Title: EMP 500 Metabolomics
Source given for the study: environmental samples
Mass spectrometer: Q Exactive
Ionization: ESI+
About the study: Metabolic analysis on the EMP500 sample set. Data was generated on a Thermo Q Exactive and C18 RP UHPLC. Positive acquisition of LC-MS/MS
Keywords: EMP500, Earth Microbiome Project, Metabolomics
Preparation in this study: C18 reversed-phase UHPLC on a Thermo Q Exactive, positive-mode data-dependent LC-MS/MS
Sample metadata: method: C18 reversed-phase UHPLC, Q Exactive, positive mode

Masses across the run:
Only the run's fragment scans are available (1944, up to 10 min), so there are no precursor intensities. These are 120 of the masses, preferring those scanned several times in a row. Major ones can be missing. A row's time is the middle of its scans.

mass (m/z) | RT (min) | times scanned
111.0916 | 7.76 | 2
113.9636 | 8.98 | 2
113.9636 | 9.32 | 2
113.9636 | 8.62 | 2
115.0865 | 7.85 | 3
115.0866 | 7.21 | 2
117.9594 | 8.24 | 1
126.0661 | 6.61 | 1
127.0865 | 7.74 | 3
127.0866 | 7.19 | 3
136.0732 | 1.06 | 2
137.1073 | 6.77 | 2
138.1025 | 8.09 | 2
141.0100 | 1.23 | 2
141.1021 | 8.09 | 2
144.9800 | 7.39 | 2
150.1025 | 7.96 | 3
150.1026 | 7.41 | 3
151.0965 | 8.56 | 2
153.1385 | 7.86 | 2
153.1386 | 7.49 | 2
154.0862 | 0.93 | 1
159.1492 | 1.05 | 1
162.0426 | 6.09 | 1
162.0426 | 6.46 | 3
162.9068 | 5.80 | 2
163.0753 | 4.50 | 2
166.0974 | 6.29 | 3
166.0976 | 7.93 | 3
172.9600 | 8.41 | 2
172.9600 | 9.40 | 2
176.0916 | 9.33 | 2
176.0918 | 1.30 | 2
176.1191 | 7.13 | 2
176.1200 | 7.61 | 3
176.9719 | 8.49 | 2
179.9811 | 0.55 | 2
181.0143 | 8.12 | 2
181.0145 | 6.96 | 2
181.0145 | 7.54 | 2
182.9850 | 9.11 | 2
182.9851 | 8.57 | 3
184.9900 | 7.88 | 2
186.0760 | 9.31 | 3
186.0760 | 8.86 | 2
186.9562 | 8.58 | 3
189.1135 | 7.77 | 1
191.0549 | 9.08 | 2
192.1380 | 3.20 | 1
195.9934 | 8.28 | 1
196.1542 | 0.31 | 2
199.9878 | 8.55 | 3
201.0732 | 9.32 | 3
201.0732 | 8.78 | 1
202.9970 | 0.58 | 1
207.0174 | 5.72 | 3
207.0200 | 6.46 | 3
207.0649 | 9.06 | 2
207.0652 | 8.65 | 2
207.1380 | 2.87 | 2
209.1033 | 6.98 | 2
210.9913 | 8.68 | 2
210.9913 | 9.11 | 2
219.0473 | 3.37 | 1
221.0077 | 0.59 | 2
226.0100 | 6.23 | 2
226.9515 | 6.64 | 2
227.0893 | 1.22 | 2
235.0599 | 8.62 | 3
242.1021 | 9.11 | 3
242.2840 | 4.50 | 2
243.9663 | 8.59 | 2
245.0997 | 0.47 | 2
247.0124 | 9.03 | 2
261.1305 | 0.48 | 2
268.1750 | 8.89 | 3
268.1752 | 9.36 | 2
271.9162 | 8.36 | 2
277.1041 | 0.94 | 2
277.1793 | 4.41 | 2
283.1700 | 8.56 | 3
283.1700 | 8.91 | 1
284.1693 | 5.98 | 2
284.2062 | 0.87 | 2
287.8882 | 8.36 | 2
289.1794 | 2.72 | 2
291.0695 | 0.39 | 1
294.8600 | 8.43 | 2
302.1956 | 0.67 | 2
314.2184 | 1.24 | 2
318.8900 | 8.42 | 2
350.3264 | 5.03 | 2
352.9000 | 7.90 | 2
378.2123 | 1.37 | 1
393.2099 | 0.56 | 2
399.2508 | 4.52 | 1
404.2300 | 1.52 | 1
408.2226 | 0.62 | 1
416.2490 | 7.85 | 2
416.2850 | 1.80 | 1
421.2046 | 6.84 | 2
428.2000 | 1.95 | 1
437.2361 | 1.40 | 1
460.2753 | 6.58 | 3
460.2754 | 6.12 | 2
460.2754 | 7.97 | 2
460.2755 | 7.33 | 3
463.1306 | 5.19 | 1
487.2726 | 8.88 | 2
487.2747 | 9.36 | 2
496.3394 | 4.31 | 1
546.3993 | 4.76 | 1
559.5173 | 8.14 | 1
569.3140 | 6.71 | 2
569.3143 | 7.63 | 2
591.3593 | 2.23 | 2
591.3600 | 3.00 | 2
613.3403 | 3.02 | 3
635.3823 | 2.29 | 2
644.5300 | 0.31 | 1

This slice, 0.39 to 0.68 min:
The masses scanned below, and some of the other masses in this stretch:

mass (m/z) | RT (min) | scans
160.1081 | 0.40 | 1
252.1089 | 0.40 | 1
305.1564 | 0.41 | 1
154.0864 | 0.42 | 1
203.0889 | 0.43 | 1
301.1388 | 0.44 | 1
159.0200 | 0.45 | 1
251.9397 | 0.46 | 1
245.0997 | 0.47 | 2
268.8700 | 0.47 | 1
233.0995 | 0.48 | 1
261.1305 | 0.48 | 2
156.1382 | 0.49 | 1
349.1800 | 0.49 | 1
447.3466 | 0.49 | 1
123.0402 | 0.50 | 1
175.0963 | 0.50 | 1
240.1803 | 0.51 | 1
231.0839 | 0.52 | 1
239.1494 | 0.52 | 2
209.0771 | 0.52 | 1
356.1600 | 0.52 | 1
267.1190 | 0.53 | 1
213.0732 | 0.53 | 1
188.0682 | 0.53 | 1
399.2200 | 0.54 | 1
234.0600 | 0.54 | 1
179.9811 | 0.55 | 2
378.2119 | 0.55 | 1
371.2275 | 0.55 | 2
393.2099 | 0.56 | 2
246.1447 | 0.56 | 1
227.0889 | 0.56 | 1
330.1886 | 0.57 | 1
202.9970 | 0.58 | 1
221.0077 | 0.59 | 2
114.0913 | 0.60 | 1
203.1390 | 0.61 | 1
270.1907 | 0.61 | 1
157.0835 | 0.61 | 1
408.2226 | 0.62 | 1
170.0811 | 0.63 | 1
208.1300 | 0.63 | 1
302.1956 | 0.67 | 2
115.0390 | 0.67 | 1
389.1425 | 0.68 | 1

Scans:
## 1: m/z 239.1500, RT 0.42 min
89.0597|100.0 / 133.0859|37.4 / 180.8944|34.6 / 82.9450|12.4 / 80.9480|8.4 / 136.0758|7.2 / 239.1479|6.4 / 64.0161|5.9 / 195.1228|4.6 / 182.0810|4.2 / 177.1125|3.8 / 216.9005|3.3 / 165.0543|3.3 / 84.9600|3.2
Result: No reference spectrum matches. Formula: undetermined. Low-mass fragments fit 136.0758 C8H10NO+, 89.0597 C4H9O2+.

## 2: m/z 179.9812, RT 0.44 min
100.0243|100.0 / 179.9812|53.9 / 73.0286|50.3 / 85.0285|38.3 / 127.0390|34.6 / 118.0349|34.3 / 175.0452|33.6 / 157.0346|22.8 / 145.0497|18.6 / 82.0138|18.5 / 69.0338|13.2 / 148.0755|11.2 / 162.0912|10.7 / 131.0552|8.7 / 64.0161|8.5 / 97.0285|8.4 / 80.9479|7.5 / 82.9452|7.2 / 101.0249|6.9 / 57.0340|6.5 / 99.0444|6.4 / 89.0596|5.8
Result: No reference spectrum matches. Formula: undetermined. Mass differences fit SO3 to 100.0243.

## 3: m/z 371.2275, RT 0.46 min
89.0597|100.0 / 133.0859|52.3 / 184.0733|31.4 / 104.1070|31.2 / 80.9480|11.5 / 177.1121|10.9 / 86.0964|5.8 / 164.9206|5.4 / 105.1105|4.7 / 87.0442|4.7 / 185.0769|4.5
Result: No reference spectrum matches. Formula: undetermined. Low-mass fragments fit 104.1070 C5H14NO+, 89.0597 C4H9O2+, 86.0964 C5H12N+.

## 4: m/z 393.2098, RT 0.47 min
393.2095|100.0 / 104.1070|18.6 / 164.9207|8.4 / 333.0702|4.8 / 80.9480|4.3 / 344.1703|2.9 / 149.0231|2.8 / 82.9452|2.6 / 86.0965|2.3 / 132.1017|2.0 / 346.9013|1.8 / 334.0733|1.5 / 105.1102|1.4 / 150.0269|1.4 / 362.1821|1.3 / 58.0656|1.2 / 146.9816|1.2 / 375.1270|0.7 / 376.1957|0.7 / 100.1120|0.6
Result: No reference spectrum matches. Formula: undetermined. Low-mass fragments fit 132.1017 C6H14NO2+, 104.1070 C5H14NO+, 86.0965 C5H12N+, 58.0656 C3H8N+.

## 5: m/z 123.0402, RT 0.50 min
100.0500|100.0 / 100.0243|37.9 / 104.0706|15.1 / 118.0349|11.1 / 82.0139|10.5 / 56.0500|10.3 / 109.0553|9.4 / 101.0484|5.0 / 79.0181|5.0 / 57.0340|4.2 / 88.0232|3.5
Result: Reads as magnesium adduct ion (MgC4H7N2O+). A better scan would help confirm this. Estimated probability 0.90.

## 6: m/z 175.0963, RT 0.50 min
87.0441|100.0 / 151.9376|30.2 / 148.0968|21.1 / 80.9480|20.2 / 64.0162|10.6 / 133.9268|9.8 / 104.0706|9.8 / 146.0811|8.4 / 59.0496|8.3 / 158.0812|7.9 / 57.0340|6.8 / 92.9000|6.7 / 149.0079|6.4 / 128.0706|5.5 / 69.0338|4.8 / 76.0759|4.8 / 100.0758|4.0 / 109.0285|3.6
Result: Likely formula C8H14O4 ([M+H]+, ion C8H15O4+). Estimated probability 0.71.
Structure candidates for C8H14O4 [M+H]+, most likely first:
Fructone, CCOC(=O)CC1(C)OCCO1 (0.35)
propyl 1,4-dioxane-2-carboxylate, CCCOC(=O)C1COCCO1 (0.13)
propan-2-yl 1,4-dioxane-2-carboxylate, CC(C)OC(=O)C1COCCO1 (0.04)
other (0.48)
Annotated peaks:
57.0340 = C3H5O+
59.0496 = C3H7O+
69.0338 = C4H5O+
87.0441 = C4H7O2+ (loss of C4H8O2)

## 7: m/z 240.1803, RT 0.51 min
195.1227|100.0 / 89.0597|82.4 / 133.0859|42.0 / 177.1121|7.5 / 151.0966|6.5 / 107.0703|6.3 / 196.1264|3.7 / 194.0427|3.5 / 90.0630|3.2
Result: Likely 3,6,9,12-Tetraoxatetradecan-1-ol, CCOCCOCCOCCOCCO (C10H22O5, [M+NH4]+). Estimated probability 0.73.
Structure candidates for C10H22O5 [M+NH4]+, most likely first:
3,6,9,12-Tetraoxatetradecan-1-ol, CCOCCOCCOCCOCCO (0.73)
other (0.27)
Annotated peaks:
89.0597 = C4H9O2+
107.0703 = C4H11O3+
151.0966 = C6H15O4+ (loss of C4H11NO)
177.1121 = C8H17O4+
195.1227 = C8H19O5+ (loss of C2H7N)

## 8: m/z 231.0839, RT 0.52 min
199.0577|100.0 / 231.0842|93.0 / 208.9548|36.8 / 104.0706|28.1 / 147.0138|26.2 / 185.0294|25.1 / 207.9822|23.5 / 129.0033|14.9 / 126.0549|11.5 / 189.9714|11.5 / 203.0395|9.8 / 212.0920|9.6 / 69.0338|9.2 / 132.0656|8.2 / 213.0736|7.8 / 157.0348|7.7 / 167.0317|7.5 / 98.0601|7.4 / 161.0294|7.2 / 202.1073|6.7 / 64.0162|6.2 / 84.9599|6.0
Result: Tentative composition C8H16NaO6+. A better scan would help confirm this.

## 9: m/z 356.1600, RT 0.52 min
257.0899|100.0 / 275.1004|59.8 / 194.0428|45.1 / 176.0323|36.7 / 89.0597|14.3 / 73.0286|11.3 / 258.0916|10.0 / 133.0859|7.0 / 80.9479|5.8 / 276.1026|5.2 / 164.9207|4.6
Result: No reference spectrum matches. Formula: undetermined. Low-mass fragments fit 89.0597 C4H9O2+, 73.0286 C3H5O2+.

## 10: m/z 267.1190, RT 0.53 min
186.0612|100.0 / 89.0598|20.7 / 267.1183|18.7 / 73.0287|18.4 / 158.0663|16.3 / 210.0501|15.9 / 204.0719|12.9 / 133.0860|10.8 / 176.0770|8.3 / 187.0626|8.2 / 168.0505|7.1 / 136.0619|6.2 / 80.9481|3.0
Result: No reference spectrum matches. Formula: undetermined. Low-mass fragments fit 136.0619 C5H6N5+, 89.0598 C4H9O2+, 73.0287 C3H5O2+.

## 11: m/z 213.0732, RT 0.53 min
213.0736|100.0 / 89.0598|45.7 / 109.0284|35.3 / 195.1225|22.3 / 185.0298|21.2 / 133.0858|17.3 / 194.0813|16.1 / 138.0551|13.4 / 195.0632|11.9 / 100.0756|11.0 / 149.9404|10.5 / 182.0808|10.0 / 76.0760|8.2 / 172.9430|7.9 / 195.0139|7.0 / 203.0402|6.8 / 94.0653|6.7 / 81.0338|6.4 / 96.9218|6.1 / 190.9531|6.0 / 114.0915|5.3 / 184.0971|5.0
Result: Tentative composition C8H14NaO5+. A better scan would help confirm this.

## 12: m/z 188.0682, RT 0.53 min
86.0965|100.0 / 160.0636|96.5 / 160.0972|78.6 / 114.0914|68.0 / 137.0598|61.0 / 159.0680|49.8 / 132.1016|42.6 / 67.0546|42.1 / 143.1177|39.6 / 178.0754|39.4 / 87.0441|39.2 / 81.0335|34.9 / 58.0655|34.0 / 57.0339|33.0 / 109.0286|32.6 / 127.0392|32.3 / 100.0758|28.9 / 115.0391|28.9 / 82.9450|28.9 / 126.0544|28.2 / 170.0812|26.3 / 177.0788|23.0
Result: Composition C9H11NNaO2+; not identified further. This ion alone may not settle the call.

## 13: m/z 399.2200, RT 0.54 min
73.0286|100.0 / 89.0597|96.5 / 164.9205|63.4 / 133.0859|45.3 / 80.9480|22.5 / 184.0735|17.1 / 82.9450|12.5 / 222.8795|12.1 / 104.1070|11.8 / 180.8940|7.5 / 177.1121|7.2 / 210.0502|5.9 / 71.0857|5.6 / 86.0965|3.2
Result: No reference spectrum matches. Formula: undetermined. Low-mass fragments fit 104.1070 C5H14NO+, 89.0597 C4H9O2+, 73.0286 C3H5O2+, 71.0857 C5H11+.

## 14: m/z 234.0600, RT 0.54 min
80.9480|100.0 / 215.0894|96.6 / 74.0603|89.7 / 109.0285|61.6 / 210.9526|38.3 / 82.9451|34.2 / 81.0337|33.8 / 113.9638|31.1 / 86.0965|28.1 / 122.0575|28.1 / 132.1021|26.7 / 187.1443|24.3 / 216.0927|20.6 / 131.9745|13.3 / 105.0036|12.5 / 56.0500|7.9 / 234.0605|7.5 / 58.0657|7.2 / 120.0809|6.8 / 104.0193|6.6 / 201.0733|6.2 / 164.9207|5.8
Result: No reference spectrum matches. Formula: undetermined. Low-mass fragments fit 120.0809 C8H10N+, 109.0285 C6H5O2+, 81.0337 C5H5O+, 74.0603 C3H8NO+, 58.0657 C3H8N+, 56.0500 C3H6N+.

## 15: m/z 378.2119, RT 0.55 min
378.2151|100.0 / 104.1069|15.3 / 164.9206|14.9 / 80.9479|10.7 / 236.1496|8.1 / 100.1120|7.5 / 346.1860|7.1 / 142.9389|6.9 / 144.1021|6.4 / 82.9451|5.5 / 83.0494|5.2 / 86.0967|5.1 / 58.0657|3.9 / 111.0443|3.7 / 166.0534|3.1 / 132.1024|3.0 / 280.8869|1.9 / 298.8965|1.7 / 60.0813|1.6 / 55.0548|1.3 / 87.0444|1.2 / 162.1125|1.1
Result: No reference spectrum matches. Formula: undetermined. Mass differences fit CH4O to 346.1860. Low-mass fragments fit 162.1125 C7H16NO3+, 144.1021 C7H14NO2+, 132.1024 C6H14NO2+, 111.0443 C6H7O2+, 104.1069 C5H14NO+, 100.1120 C6H14N+, 87.0444 C4H7O2+, 86.0967 C5H12N+, 83.0494 C5H7O+, 60.0813 C3H10N+, 58.0657 C3H8N+, 55.0548 C4H7+.

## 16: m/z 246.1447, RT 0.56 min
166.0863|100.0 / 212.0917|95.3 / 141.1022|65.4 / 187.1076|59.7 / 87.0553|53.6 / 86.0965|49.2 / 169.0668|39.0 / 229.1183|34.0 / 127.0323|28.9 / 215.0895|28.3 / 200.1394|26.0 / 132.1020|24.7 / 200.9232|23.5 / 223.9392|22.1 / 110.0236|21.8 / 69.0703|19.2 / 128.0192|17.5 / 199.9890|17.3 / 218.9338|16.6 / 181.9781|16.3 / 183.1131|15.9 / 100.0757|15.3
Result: Likely formula C10H19N3O4 ([M+H]+, ion C10H20N3O4+). Estimated probability 1.00. Likely class: Carboxylic acids and derivatives.
Annotated peaks:
69.0703 = C5H9+
86.0965 = C5H12N+
87.0553 = C3H7N2O+
100.0757 = C5H10NO+
110.0236 = C5H4NO2+
132.1020 = C6H14NO2+
141.1022 = C7H13N2O+
166.0863 = C9H12NO2+
183.1131 = C9H15N2O2+ (loss of CH5NO2)
187.1076 = C8H15N2O3+ (loss of C2H5NO)
200.1394 = C9H18N3O2+ (loss of CH2O2)
229.1183 = C10H17N2O4+ (loss of NH3)

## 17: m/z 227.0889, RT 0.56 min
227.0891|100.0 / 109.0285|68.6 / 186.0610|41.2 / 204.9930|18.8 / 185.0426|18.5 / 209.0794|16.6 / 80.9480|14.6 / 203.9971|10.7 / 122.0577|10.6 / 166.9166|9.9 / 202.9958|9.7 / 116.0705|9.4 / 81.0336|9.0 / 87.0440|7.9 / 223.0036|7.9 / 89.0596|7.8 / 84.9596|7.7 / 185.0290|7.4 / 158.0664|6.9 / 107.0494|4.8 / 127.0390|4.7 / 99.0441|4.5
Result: Tentative composition C9H16NaO5+. This ion alone may not settle the call.

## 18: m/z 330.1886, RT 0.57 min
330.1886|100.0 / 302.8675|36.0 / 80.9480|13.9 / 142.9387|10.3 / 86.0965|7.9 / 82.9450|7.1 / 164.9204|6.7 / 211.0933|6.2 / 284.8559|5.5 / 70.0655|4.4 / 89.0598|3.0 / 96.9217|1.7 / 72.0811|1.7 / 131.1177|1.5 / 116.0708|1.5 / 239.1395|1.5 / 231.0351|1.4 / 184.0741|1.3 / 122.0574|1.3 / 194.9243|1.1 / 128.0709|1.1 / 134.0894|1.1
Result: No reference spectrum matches. Formula: undetermined. Low-mass fragments fit 89.0598 C4H9O2+, 86.0965 C5H12N+, 70.0655 C4H8N+.

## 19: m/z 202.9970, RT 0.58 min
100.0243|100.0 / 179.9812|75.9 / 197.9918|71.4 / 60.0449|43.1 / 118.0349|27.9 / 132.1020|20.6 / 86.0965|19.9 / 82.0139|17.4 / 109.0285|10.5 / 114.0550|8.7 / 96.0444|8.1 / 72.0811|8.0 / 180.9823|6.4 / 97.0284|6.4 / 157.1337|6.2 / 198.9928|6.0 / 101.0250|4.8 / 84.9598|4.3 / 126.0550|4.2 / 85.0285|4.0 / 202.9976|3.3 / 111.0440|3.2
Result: Reads as magnesium adduct ion (MgC4H7N2O4S+). Estimated probability 0.50.

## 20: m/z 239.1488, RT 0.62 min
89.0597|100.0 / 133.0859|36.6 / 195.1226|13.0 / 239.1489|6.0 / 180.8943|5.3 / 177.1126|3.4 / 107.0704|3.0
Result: Likely pentaethylene glycol, OCCOCCOCCOCCOCCO (C10H22O6, [M+H]+). Estimated probability 0.86.
Structure candidates for C10H22O6 [M+H]+, most likely first:
pentaethylene glycol, OCCOCCOCCOCCOCCO (0.86)
other (0.14)
Annotated peaks:
89.0597 = C4H9O2+
195.1226 = C8H19O5+ (loss of C2H4O)
239.1489 = precursor

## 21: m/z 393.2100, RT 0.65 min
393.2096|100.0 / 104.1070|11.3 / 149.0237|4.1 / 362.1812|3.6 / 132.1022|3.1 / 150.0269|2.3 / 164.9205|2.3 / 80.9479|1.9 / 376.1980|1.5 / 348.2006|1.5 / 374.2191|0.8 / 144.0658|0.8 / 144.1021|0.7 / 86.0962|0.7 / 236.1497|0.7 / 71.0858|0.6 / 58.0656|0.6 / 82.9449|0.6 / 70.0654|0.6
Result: Tentative composition C17H30N4NaO5+. This ion alone may not settle the call. Estimated probability 0.63.
Annotated peaks:
58.0656 = C3H8N+
70.0654 = C4H8N+
71.0858 = C5H11+
86.0962 = C5H12N+
104.1070 = C5H14NO+
132.1022 = C6H14NO2+
144.0658 = C6H10NO3+
144.1021 = C7H14NO2+
149.0237 = C8H5O3+
150.0269 = C4H5N3NaO2+
236.1497 = C10H22NO5+
393.2096 = precursor

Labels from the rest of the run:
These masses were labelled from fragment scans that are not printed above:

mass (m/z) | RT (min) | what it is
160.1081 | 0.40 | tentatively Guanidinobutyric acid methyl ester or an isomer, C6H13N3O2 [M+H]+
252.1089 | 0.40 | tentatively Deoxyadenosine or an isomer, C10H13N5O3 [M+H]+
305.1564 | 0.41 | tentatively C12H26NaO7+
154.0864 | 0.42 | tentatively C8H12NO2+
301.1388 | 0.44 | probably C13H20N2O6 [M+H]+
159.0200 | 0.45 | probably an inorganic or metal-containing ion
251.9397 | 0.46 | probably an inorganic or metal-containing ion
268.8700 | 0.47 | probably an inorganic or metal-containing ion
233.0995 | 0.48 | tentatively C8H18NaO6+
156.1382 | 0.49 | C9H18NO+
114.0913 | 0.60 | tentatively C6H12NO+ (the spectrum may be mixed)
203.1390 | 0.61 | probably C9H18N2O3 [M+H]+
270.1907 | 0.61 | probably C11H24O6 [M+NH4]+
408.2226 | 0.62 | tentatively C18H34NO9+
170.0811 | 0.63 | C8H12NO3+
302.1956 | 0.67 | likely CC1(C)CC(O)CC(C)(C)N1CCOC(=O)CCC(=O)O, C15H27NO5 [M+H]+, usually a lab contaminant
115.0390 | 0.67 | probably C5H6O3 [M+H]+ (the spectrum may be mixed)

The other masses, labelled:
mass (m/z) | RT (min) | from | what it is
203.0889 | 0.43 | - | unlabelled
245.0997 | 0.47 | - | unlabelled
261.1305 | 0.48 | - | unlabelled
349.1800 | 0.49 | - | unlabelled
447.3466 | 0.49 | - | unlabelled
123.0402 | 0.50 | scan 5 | probably a magnesium adduct ion
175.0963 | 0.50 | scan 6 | probably C8H14O4 [M+H]+
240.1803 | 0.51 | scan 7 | likely 3,6,9,12-Tetraoxatetradecan-1-ol, C10H22O5 [M+NH4]+, usually a lab contaminant
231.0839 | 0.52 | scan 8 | tentatively C8H16NaO6+
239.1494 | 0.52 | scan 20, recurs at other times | likely pentaethylene glycol, C10H22O6 [M+H]+, usually a lab contaminant (perhaps background, or a peak's tail)
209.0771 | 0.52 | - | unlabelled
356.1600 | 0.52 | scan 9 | unlabelled
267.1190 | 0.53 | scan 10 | unlabelled
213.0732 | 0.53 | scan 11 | tentatively C8H14NaO5+
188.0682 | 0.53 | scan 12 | probably C9H11NNaO2+
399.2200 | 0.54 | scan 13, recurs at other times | unlabelled (perhaps background, or a peak's tail)
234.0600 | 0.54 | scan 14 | unlabelled
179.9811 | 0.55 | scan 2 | unlabelled
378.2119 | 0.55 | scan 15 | unlabelled
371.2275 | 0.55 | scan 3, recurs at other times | unlabelled (perhaps background, or a peak's tail)
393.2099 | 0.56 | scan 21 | tentatively C17H30N4NaO5+
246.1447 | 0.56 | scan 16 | probably C10H19N3O4 [M+H]+
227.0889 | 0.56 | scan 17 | tentatively C9H16NaO5+
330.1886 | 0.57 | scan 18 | unlabelled
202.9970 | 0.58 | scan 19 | probably a magnesium adduct ion
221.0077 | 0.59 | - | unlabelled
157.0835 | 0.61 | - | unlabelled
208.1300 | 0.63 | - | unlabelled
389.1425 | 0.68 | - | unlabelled